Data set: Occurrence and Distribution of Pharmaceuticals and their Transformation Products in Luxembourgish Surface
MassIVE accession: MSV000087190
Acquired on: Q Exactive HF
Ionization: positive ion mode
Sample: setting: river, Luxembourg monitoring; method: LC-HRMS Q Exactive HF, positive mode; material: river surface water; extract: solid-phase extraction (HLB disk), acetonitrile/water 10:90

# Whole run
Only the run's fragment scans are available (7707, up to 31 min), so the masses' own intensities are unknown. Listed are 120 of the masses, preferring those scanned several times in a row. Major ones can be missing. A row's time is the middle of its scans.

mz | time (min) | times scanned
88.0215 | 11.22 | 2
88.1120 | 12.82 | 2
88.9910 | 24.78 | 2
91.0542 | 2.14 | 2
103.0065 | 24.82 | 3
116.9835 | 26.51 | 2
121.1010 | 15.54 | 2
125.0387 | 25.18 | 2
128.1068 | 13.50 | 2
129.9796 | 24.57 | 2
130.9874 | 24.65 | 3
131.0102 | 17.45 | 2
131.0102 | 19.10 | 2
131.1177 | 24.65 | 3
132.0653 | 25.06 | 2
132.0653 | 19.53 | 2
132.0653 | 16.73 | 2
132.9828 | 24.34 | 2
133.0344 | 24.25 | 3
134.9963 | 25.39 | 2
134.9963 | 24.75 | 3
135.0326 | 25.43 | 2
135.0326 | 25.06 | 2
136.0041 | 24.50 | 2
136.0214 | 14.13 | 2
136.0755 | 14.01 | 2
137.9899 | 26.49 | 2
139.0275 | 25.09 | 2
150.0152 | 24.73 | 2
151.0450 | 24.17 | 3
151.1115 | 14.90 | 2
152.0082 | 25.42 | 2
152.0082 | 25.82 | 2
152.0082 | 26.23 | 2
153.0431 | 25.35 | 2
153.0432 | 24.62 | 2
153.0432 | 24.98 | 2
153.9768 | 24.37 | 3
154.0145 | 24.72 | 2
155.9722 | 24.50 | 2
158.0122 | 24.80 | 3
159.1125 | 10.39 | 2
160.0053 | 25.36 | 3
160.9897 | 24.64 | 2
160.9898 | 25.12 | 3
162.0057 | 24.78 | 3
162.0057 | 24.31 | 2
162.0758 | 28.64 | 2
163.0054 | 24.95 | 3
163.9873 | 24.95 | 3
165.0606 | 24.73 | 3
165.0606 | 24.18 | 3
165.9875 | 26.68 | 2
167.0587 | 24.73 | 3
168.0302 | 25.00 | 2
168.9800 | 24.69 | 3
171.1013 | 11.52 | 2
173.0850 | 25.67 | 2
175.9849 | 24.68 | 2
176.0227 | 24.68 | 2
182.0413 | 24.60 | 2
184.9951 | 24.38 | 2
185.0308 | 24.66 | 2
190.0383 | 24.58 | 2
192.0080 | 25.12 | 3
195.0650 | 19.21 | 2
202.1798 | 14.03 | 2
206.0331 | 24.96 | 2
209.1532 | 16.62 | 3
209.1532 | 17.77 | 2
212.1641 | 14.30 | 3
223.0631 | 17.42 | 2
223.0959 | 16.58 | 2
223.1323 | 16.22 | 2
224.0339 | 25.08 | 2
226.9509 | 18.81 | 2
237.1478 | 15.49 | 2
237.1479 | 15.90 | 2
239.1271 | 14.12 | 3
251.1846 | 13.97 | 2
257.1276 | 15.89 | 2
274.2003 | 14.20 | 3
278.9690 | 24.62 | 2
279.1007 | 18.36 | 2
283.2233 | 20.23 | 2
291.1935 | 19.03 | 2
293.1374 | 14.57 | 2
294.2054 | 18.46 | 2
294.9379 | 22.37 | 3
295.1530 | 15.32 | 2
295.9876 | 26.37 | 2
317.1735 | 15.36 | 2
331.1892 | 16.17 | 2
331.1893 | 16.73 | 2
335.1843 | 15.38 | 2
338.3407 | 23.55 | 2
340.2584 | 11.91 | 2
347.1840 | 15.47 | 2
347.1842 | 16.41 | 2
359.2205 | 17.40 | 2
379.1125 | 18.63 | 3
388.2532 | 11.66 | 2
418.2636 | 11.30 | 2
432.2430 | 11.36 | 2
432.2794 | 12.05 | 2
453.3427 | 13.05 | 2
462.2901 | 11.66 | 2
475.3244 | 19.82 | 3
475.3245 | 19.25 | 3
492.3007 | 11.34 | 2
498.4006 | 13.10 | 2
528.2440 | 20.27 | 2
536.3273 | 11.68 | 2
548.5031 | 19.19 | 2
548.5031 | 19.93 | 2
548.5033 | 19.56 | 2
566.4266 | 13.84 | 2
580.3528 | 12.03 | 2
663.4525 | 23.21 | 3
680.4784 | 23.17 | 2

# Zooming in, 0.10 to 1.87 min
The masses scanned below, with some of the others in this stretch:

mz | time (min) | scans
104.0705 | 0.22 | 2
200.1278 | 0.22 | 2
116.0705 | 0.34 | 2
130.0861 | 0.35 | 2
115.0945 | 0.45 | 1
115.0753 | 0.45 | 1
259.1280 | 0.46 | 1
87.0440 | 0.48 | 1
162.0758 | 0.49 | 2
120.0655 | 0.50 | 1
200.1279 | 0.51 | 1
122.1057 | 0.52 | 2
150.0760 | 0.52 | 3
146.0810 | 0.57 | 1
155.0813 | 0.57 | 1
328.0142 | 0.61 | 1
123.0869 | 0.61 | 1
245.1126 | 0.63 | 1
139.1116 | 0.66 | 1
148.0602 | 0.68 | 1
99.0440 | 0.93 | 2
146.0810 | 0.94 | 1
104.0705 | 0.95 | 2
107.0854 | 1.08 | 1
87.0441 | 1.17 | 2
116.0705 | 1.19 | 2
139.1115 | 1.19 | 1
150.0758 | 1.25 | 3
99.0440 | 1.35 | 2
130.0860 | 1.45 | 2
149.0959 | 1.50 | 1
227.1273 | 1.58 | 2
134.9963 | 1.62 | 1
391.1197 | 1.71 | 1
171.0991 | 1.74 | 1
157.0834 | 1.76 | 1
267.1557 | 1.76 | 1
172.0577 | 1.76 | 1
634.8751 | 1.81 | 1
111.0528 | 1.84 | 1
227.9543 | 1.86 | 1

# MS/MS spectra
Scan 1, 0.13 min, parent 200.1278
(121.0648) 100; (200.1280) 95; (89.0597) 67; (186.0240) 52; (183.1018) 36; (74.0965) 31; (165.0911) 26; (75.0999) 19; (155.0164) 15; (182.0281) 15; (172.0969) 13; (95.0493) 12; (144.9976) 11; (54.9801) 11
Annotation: Ion formula C10H18NO3+; adduct and structure open. Estimated probability 0.99. Class: Phenol ethers.
Peak assignments: 89.0597: C4H9O2+; 95.0493: C6H7O+; 121.0648: C8H9O+; 165.0911: C10H13O2+; 172.0969: C8H14NO3+; 183.1018: C10H15O3+; 200.1280: precursor

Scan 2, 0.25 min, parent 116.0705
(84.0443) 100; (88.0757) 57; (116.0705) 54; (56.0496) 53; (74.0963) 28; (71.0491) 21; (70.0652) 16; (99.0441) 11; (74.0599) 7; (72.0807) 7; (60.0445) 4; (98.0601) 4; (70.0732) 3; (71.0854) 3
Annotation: Ion formula C5H10NO2+; adduct and structure open. Estimated probability 1.00.
Peak assignments: 56.0496: C3H6N+; 70.0652: C4H8N+; 71.0491: C4H7O+; 72.0807: C4H10N+; 74.0599: C3H8NO+; 84.0443: C4H6NO+; 88.0757: C4H10NO+; 99.0441: C5H7O2+; 116.0705: precursor

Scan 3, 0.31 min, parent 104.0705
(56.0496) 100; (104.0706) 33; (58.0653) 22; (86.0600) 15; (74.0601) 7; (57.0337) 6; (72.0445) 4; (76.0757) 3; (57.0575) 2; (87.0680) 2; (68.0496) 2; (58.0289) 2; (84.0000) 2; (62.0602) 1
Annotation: Ion formula C4H10NO2+; adduct and structure open. Estimated probability 1.00.
Peak assignments: 56.0496: C3H6N+; 57.0337: C3H5O+; 58.0653: C3H8N+; 74.0601: C3H8NO+; 86.0600: C4H8NO+; 104.0706: precursor

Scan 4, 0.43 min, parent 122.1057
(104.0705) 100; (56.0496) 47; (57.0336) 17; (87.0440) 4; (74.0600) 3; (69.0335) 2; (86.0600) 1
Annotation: Unknown.

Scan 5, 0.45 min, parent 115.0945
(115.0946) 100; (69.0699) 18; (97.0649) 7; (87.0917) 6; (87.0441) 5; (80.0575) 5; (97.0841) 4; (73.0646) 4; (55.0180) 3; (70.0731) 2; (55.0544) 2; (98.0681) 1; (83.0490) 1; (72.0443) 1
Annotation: Losses from the precursor: H2O to 97.0841, H2O + NH3 to 80.0575.

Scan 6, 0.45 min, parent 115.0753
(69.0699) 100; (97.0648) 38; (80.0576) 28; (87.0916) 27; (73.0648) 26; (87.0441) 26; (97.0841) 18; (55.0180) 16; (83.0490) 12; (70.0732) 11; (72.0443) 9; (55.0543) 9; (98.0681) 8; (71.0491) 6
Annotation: Likely formula C6H10O2 ([M+H]+, ion C6H11O2+). Estimated probability 0.97.
Chance of each structure for C6H10O2 [M+H]+: Caprolactone, O=C1CCCCCO1, p=0.26; 3-hexenoic acid, CCC=CCC(=O)O, p=0.09; 5-Hexanolide, CC1CCCC(=O)O1, p=0.04; 4-Methyl-2-pentenoic acid, CC(C)C=CC(=O)O, p=0.04; something else, p=0.57
Peak assignments: 55.0180: C3H3O+; 55.0543: C4H7+; 69.0699: C5H9+; 71.0491: C4H7O+; 73.0648: C4H9O+; 83.0490: C5H7O+; 87.0441: C4H7O2+; 97.0648: C6H9O+

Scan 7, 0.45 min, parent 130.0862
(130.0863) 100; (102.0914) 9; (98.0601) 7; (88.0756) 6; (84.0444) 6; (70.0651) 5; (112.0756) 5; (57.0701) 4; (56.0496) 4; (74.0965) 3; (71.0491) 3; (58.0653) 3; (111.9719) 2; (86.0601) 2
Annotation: Ion formula C6H12NO2+; adduct and structure open. Estimated probability 1.00.
Peak assignments: 56.0496: C3H6N+; 57.0701: C4H9+; 58.0653: C3H8N+; 70.0651: C4H8N+; 71.0491: C4H7O+; 74.0965: C4H12N+; 84.0444: C4H6NO+; 86.0601: C4H8NO+; 88.0756: C4H10NO+; 98.0601: C5H8NO+; 102.0914: C5H12NO+; 112.0756: C6H10NO+; 130.0863: precursor

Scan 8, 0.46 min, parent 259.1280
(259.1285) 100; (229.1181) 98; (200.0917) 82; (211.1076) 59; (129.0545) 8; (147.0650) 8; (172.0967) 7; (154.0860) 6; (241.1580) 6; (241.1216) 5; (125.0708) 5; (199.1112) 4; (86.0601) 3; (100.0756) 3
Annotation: Tentative composition C11H19N2O5+. Estimated probability 0.83.
Peak assignments: 125.0708: C6H9N2O+; 129.0545: C6H9O3+; 147.0650: C6H11O4+; 154.0860: C8H12NO2+; 172.0967: C8H14NO3+; 200.0917: C9H14NO4+; 211.1076: C10H15N2O3+; 229.1181: C10H17N2O4+; 259.1285: precursor

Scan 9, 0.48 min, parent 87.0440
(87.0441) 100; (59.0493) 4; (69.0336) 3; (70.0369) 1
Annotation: Likely formula C4H6O2 ([M+H]+, ion C4H7O2+). Estimated probability 0.79.
Peak assignments: 59.0493: C3H7O+; 69.0336: C4H5O+; 87.0441: precursor

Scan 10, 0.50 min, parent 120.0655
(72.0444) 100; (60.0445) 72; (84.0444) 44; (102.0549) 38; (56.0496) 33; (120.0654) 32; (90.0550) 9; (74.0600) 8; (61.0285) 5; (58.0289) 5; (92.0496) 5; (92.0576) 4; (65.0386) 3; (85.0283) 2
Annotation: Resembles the [M+H-H2O]+ spectrum of Glucosamine (NC1C(O)OC(CO)C(O)C1O, m/z 162.0761); the precursor differs by -C2H2O. (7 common, 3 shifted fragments) That gives C4H10NO3+. The scaffold is a hypothesis.
Peak assignments: 56.0496: C3H6N+; 58.0289: C2H4NO+; 60.0445: C2H6NO+; 61.0285: C2H5O2+; 72.0444: C3H6NO+; 74.0600: C3H8NO+; 84.0444: C4H6NO+; 85.0283: C4H5O2+; 90.0550: C3H8NO2+; 102.0549: C4H8NO2+; 120.0654: precursor

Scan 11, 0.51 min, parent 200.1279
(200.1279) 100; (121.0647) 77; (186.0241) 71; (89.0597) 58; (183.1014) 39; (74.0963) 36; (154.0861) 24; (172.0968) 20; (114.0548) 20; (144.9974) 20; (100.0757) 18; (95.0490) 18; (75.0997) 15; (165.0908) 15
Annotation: Ion formula C10H18NO3+; adduct and structure open. Estimated probability 0.99. Class: Phenol ethers.
Peak assignments: 89.0597: C4H9O2+; 95.0490: C6H7O+; 121.0647: C8H9O+; 154.0861: C8H12NO2+; 165.0908: C10H13O2+; 172.0968: C8H14NO3+; 183.1014: C10H15O3+; 200.1279: precursor

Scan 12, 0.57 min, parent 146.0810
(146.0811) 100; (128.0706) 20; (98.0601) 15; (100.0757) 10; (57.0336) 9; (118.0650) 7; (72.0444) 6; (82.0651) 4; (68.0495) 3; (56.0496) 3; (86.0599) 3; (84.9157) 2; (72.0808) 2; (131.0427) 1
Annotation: Ion formula C6H12NO3+; adduct and structure open. Estimated probability 1.00.
Peak assignments: 56.0496: C3H6N+; 57.0336: C3H5O+; 68.0495: C4H6N+; 72.0444: C3H6NO+; 72.0808: C4H10N+; 82.0651: C5H8N+; 86.0599: C4H8NO+; 98.0601: C5H8NO+; 100.0757: C5H10NO+; 128.0706: C6H10NO2+; 146.0811: precursor

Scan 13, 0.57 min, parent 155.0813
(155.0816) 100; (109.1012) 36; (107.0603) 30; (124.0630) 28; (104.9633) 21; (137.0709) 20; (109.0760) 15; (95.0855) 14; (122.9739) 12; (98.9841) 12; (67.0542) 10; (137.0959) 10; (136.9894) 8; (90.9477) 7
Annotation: Likely formula C7H10N2O2 ([M+H]+, ion C7H11N2O2+).

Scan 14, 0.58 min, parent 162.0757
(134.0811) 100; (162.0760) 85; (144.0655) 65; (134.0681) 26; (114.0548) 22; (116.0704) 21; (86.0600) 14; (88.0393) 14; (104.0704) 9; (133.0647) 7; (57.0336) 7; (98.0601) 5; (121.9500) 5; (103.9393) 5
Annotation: Likely formula C6H11NO4 ([M+H]+, ion C6H12NO4+). Estimated probability 0.75.
Peak assignments: 57.0336: C3H5O+; 86.0600: C4H8NO+; 88.0393: C3H6NO2+; 98.0601: C5H8NO+; 104.0704: C4H10NO2+; 114.0548: C5H8NO2+; 116.0704: C5H10NO2+; 134.0811: C5H12NO3+; 144.0655: C6H10NO3+; 162.0760: precursor

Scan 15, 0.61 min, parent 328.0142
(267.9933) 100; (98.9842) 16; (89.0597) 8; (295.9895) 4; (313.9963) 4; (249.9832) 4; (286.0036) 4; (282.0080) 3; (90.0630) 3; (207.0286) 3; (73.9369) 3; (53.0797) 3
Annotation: Losses from the precursor: C2H4O2 to 267.9933. By mass alone: 89.0597 C4H9O2+. Candidate ion formulas, none certain: C12H11ClN3O4S+ 0.10.

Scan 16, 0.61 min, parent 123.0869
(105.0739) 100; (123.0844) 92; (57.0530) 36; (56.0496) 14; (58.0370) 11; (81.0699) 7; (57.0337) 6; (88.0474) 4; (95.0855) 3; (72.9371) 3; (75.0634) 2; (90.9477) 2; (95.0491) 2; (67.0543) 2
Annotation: No confident match or formula.

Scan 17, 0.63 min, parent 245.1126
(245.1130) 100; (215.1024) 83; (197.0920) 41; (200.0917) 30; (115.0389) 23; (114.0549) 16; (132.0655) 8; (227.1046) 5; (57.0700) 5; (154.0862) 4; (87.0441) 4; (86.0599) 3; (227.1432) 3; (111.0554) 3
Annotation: C10H17N2O5+ fits the precursor's mass; [M+H]+ of C10H16N2O5. Structure not assigned.
Peak assignments: 57.0700: C4H9+; 87.0441: C4H7O2+; 114.0549: C5H8NO2+; 115.0389: C5H7O3+; 132.0655: C5H10NO3+; 154.0862: C8H12NO2+; 197.0920: C9H13N2O3+; 200.0917: C9H14NO4+; 215.1024: C9H15N2O4+; 245.1130: precursor

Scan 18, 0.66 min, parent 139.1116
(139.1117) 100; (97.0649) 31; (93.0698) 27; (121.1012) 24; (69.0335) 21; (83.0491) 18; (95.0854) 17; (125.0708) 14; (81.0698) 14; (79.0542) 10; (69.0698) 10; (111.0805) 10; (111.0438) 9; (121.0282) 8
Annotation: Ion formula C9H15O+; adduct and structure open. Estimated probability 0.99.
Peak assignments: 69.0335: C4H5O+; 69.0698: C5H9+; 79.0542: C6H7+; 81.0698: C6H9+; 83.0491: C5H7O+; 93.0698: C7H9+; 95.0854: C7H11+; 97.0649: C6H9O+; 111.0805: C7H11O+; 121.1012: C9H13+; 139.1117: precursor

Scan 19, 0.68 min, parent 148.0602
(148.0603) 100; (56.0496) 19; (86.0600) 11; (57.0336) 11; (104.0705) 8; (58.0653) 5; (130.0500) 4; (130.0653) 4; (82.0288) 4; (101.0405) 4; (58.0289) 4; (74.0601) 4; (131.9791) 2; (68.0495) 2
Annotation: Likely formula C5H9NO4 ([M+H]+, ion C5H10NO4+). Estimated probability 0.86.
Chance of each structure for C5H9NO4 [M+H]+: 4,4-bis(hydroxymethyl)-1,3-oxazolidin-2-one, O=C1NC(CO)(CO)CO1, p=0.05; 5-[(1R)-1,2-dihydroxyethyl]-1,3-oxazolidin-2-one, O=C1NCC(C(O)CO)O1, p=0.04; 4,5-bis(hydroxymethyl)-1,3-oxazolidin-2-one, O=C1NC(CO)C(CO)O1, p=0.04; 5,5-bis(hydroxymethyl)-1,3-oxazolidin-2-one, O=C1NCC(CO)(CO)O1, p=0.03; something else, p=0.84
Peak assignments: 56.0496: C3H6N+; 57.0336: C3H5O+; 58.0289: C2H4NO+; 58.0653: C3H8N+; 68.0495: C4H6N+; 74.0601: C3H8NO+; 82.0288: C4H4NO+; 86.0600: C4H8NO+; 104.0705: C4H10NO2+; 130.0500: C5H8NO3+; 148.0603: precursor

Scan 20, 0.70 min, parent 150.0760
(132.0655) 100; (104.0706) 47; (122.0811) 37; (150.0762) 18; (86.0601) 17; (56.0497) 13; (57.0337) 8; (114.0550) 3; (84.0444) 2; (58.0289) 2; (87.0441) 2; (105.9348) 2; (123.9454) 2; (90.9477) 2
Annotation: Likely formula C5H11NO4 ([M+H]+, ion C5H12NO4+). Estimated probability 0.98.
Chance of each structure for C5H11NO4 [M+H]+: N-[1,3-dihydroxy-2-(hydroxymethyl)propan-2-yl]formamide, O=CNC(CO)(CO)CO, p=0.24; N-(2,3,4-trihydroxybutyl)formamide, O=CNCC(O)C(O)CO, p=0.06; something else, p=0.70
Peak assignments: 56.0497: C3H6N+; 57.0337: C3H5O+; 86.0601: C4H8NO+; 104.0706: C4H10NO2+; 122.0811: C4H12NO3+; 132.0655: C5H10NO3+; 150.0762: precursor

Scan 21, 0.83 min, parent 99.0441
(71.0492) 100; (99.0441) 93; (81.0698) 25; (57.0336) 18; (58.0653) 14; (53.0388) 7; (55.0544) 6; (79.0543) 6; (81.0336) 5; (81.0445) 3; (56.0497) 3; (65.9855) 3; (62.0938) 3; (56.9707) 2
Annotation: Ion formula C5H7O2+; adduct and structure open. Estimated probability 1.00.
Peak assignments: 53.0388: C4H5+; 55.0544: C4H7+; 57.0336: C3H5O+; 71.0492: C4H7O+; 81.0336: C5H5O+; 99.0441: precursor

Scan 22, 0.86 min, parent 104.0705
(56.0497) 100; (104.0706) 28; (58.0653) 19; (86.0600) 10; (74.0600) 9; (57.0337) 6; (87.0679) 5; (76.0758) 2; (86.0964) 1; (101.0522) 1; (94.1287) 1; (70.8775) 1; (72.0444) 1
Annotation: Ion formula C4H10NO2+; adduct and structure open. Estimated probability 1.00.
Peak assignments: 56.0497: C3H6N+; 57.0337: C3H5O+; 58.0653: C3H8N+; 74.0600: C3H8NO+; 86.0600: C4H8NO+; 104.0706: precursor

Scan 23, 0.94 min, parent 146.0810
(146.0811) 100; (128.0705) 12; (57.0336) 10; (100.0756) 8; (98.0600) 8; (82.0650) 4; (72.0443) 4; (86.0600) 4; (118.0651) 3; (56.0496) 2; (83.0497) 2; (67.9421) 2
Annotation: Ion formula C6H12NO3+; adduct and structure open. Estimated probability 1.00.
Peak assignments: 56.0496: C3H6N+; 57.0336: C3H5O+; 72.0443: C3H6NO+; 82.0650: C5H8N+; 83.0497: C5H7O+; 86.0600: C4H8NO+; 98.0600: C5H8NO+; 100.0756: C5H10NO+; 128.0705: C6H10NO2+; 146.0811: precursor

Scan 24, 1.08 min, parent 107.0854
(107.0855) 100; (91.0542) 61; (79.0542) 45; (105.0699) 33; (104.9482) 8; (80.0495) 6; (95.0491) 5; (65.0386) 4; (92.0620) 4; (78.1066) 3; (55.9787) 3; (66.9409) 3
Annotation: Ion formula C8H11+; adduct and structure open. Estimated probability 1.00.
Chance of each structure for C8H12O [M+H-H2O]+: 2,5-dimethylcyclohexa-2,4-dien-1-ol, CC1=CC=C(C)C(O)C1, p=0.07; 1,5-dimethylcyclohexa-2,4-dien-1-ol, CC1=CC=CC(C)(O)C1, p=0.06; 1,4-dimethylcyclohexa-2,4-dien-1-ol, CC1=CCC(C)(O)C=C1, p=0.05; something else, p=0.82
Peak assignments: 65.0386: C5H5+; 79.0542: C6H7+; 91.0542: C7H7+; 107.0855: precursor

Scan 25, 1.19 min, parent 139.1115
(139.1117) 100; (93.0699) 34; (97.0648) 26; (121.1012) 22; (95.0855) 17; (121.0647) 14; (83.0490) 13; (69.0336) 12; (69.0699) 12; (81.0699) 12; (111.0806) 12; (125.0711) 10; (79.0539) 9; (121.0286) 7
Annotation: Ion formula C9H15O+; adduct and structure open. Estimated probability 0.99.
Peak assignments: 69.0336: C4H5O+; 69.0699: C5H9+; 79.0539: C6H7+; 81.0699: C6H9+; 83.0490: C5H7O+; 93.0699: C7H9+; 95.0855: C7H11+; 97.0648: C6H9O+; 111.0806: C7H11O+; 121.1012: C9H13+; 139.1117: precursor

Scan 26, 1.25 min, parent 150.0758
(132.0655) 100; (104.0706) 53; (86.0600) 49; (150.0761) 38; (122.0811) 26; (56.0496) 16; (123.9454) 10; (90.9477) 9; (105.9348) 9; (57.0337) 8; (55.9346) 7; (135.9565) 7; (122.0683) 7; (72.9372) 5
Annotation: Likely formula C5H11NO4 ([M+H]+, ion C5H12NO4+). Estimated probability 0.99.
Chance of each structure for C5H11NO4 [M+H]+: N-[1,3-dihydroxy-2-(hydroxymethyl)propan-2-yl]formamide, O=CNC(CO)(CO)CO, p=0.24; N-(2,3,4-trihydroxybutyl)formamide, O=CNCC(O)C(O)CO, p=0.06; something else, p=0.70
Peak assignments: 56.0496: C3H6N+; 57.0337: C3H5O+; 86.0600: C4H8NO+; 104.0706: C4H10NO2+; 122.0811: C4H12NO3+; 132.0655: C5H10NO3+; 150.0761: precursor

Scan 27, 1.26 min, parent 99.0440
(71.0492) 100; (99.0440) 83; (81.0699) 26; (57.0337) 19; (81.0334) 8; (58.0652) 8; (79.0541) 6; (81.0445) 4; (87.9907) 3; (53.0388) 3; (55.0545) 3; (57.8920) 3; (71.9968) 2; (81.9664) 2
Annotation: Ion formula C5H7O2+; adduct and structure open. Estimated probability 1.00.
Peak assignments: 57.0337: C3H5O+; 71.0492: C4H7O+; 81.0334: C5H5O+; 99.0440: precursor

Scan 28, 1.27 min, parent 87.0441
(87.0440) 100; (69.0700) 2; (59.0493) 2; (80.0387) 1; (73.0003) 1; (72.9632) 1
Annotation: Tentative composition C4H7O2+.

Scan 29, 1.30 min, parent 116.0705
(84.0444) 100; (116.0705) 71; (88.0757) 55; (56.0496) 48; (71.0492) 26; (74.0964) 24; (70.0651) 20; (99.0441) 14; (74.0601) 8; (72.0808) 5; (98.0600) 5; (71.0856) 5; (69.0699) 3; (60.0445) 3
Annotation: Ion formula C5H10NO2+; adduct and structure open. Estimated probability 1.00.
Peak assignments: 56.0496: C3H6N+; 70.0651: C4H8N+; 71.0492: C4H7O+; 72.0808: C4H10N+; 74.0601: C3H8NO+; 84.0444: C4H6NO+; 88.0757: C4H10NO+; 98.0600: C5H8NO+; 99.0441: C5H7O2+; 116.0705: precursor

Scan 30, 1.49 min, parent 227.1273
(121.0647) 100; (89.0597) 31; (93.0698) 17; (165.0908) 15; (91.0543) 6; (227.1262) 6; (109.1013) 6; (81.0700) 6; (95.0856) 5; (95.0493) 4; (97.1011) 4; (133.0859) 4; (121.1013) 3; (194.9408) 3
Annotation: Tentative composition C12H19O4+. Estimated probability 0.82.
Peak assignments: 81.0700: C6H9+; 89.0597: C4H9O2+; 91.0543: C7H7+; 93.0698: C7H9+; 95.0493: C6H7O+; 95.0856: C7H11+; 109.1013: C8H13+; 121.0647: C8H9O+; 165.0908: C10H13O2+; 227.1262: precursor

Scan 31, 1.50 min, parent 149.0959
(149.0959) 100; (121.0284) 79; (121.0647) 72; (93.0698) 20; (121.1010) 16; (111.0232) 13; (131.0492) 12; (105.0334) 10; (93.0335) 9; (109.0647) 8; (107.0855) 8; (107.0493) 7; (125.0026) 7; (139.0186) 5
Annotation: Ion formula C10H13O+; adduct and structure open. Estimated probability 1.00.
Peak assignments: 93.0335: C6H5O+; 93.0698: C7H9+; 105.0334: C7H5O+; 107.0493: C7H7O+; 107.0855: C8H11+; 109.0647: C7H9O+; 121.0647: C8H9O+; 121.1010: C9H13+; 149.0959: precursor

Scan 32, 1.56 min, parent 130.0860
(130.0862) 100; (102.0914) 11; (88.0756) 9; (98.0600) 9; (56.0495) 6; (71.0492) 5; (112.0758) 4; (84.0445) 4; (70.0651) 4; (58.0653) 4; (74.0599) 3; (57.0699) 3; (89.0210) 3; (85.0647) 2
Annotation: Ion formula C6H12NO2+; adduct and structure open. Estimated probability 1.00.
Peak assignments: 56.0495: C3H6N+; 57.0699: C4H9+; 58.0653: C3H8N+; 70.0651: C4H8N+; 71.0492: C4H7O+; 74.0599: C3H8NO+; 84.0445: C4H6NO+; 85.0647: C5H9O+; 88.0756: C4H10NO+; 98.0600: C5H8NO+; 102.0914: C5H12NO+; 112.0758: C6H10NO+; 130.0862: precursor

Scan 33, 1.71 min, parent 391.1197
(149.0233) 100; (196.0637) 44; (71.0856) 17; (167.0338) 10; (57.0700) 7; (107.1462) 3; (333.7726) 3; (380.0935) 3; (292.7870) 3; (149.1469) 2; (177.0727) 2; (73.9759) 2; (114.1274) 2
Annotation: By mass alone: 71.0856 C5H11+, 57.0700 C4H9+. Candidate ion formulas, none certain: C14H24N4O5PS+ 0.25.

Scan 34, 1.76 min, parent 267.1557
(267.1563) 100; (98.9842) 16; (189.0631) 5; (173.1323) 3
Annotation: Tentative composition C13H24NaO4+. Another ion of the same compound would help confirm this. Estimated probability 0.73.
Peak assignments: 173.1323: C13H17+; 267.1563: precursor

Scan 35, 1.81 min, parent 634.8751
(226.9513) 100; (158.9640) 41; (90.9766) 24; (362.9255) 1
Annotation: Likely salt cluster ion. Estimated probability 0.80.

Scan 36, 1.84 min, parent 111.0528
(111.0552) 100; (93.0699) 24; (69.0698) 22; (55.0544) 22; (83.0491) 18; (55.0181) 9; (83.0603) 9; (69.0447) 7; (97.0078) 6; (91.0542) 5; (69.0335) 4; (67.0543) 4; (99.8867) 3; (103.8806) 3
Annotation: By mass alone: 69.0447 C3H5N2+.

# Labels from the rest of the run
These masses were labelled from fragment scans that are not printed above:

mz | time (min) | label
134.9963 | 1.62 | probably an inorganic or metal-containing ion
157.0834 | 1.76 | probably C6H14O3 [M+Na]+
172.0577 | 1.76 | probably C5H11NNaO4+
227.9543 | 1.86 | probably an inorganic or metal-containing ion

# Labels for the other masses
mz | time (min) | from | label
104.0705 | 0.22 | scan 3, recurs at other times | C4H10NO2+ (perhaps background, or a peak's tail)
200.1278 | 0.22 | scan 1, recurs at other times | C10H18NO3+ (perhaps background, or a peak's tail)
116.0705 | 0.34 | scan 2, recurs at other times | C5H10NO2+ (perhaps background, or a peak's tail)
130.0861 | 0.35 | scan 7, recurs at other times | C6H12NO2+ (perhaps background, or a peak's tail)
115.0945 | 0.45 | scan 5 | unknown
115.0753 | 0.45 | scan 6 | probably C6H10O2 [M+H]+
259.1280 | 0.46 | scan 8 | tentatively C11H19N2O5+
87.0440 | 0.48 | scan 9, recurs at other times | probably C4H6O2 [M+H]+ (perhaps background, or a peak's tail)
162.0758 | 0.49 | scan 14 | probably C6H11NO4 [M+H]+
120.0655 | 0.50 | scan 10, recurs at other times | C4H10NO3+ (perhaps background, or a peak's tail)
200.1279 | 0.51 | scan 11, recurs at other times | C10H18NO3+ (perhaps background, or a peak's tail)
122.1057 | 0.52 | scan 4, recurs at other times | unknown (perhaps background, or a peak's tail)
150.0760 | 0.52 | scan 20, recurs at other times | probably C5H11NO4 [M+H]+ (perhaps background, or a peak's tail)
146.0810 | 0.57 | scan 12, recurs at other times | C6H12NO3+ (perhaps background, or a peak's tail)
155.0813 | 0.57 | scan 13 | probably C7H10N2O2 [M+H]+
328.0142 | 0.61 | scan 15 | unknown
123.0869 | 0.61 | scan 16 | unknown
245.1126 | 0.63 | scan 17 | probably C10H16N2O5 [M+H]+
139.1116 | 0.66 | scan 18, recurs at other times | C9H15O+ (perhaps background, or a peak's tail)
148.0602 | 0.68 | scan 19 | probably C5H9NO4 [M+H]+
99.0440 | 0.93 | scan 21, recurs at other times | C5H7O2+ (perhaps background, or a peak's tail)
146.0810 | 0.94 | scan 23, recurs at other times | C6H12NO3+ (perhaps background, or a peak's tail)
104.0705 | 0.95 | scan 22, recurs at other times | C4H10NO2+ (perhaps background, or a peak's tail)
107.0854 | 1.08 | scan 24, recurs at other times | C8H11+ (perhaps background, or a peak's tail)
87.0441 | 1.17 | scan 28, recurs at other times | tentatively C4H7O2+ (perhaps background, or a peak's tail)
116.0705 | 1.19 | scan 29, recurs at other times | C5H10NO2+ (perhaps background, or a peak's tail)
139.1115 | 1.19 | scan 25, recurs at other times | C9H15O+ (perhaps background, or a peak's tail)
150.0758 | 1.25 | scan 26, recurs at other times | probably C5H11NO4 [M+H]+ (perhaps background, or a peak's tail)
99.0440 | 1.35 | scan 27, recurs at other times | C5H7O2+ (perhaps background, or a peak's tail)
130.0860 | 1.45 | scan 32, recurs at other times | C6H12NO2+ (perhaps background, or a peak's tail)
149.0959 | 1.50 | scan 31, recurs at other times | C10H13O+ (perhaps background, or a peak's tail)
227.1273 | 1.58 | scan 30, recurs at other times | tentatively C12H19O4+ (perhaps background, or a peak's tail)
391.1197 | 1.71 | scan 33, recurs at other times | unknown (perhaps background, or a peak's tail)
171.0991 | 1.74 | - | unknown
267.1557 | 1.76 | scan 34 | tentatively C13H24NaO4+
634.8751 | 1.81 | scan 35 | probably a salt cluster ion
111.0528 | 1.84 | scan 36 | unknown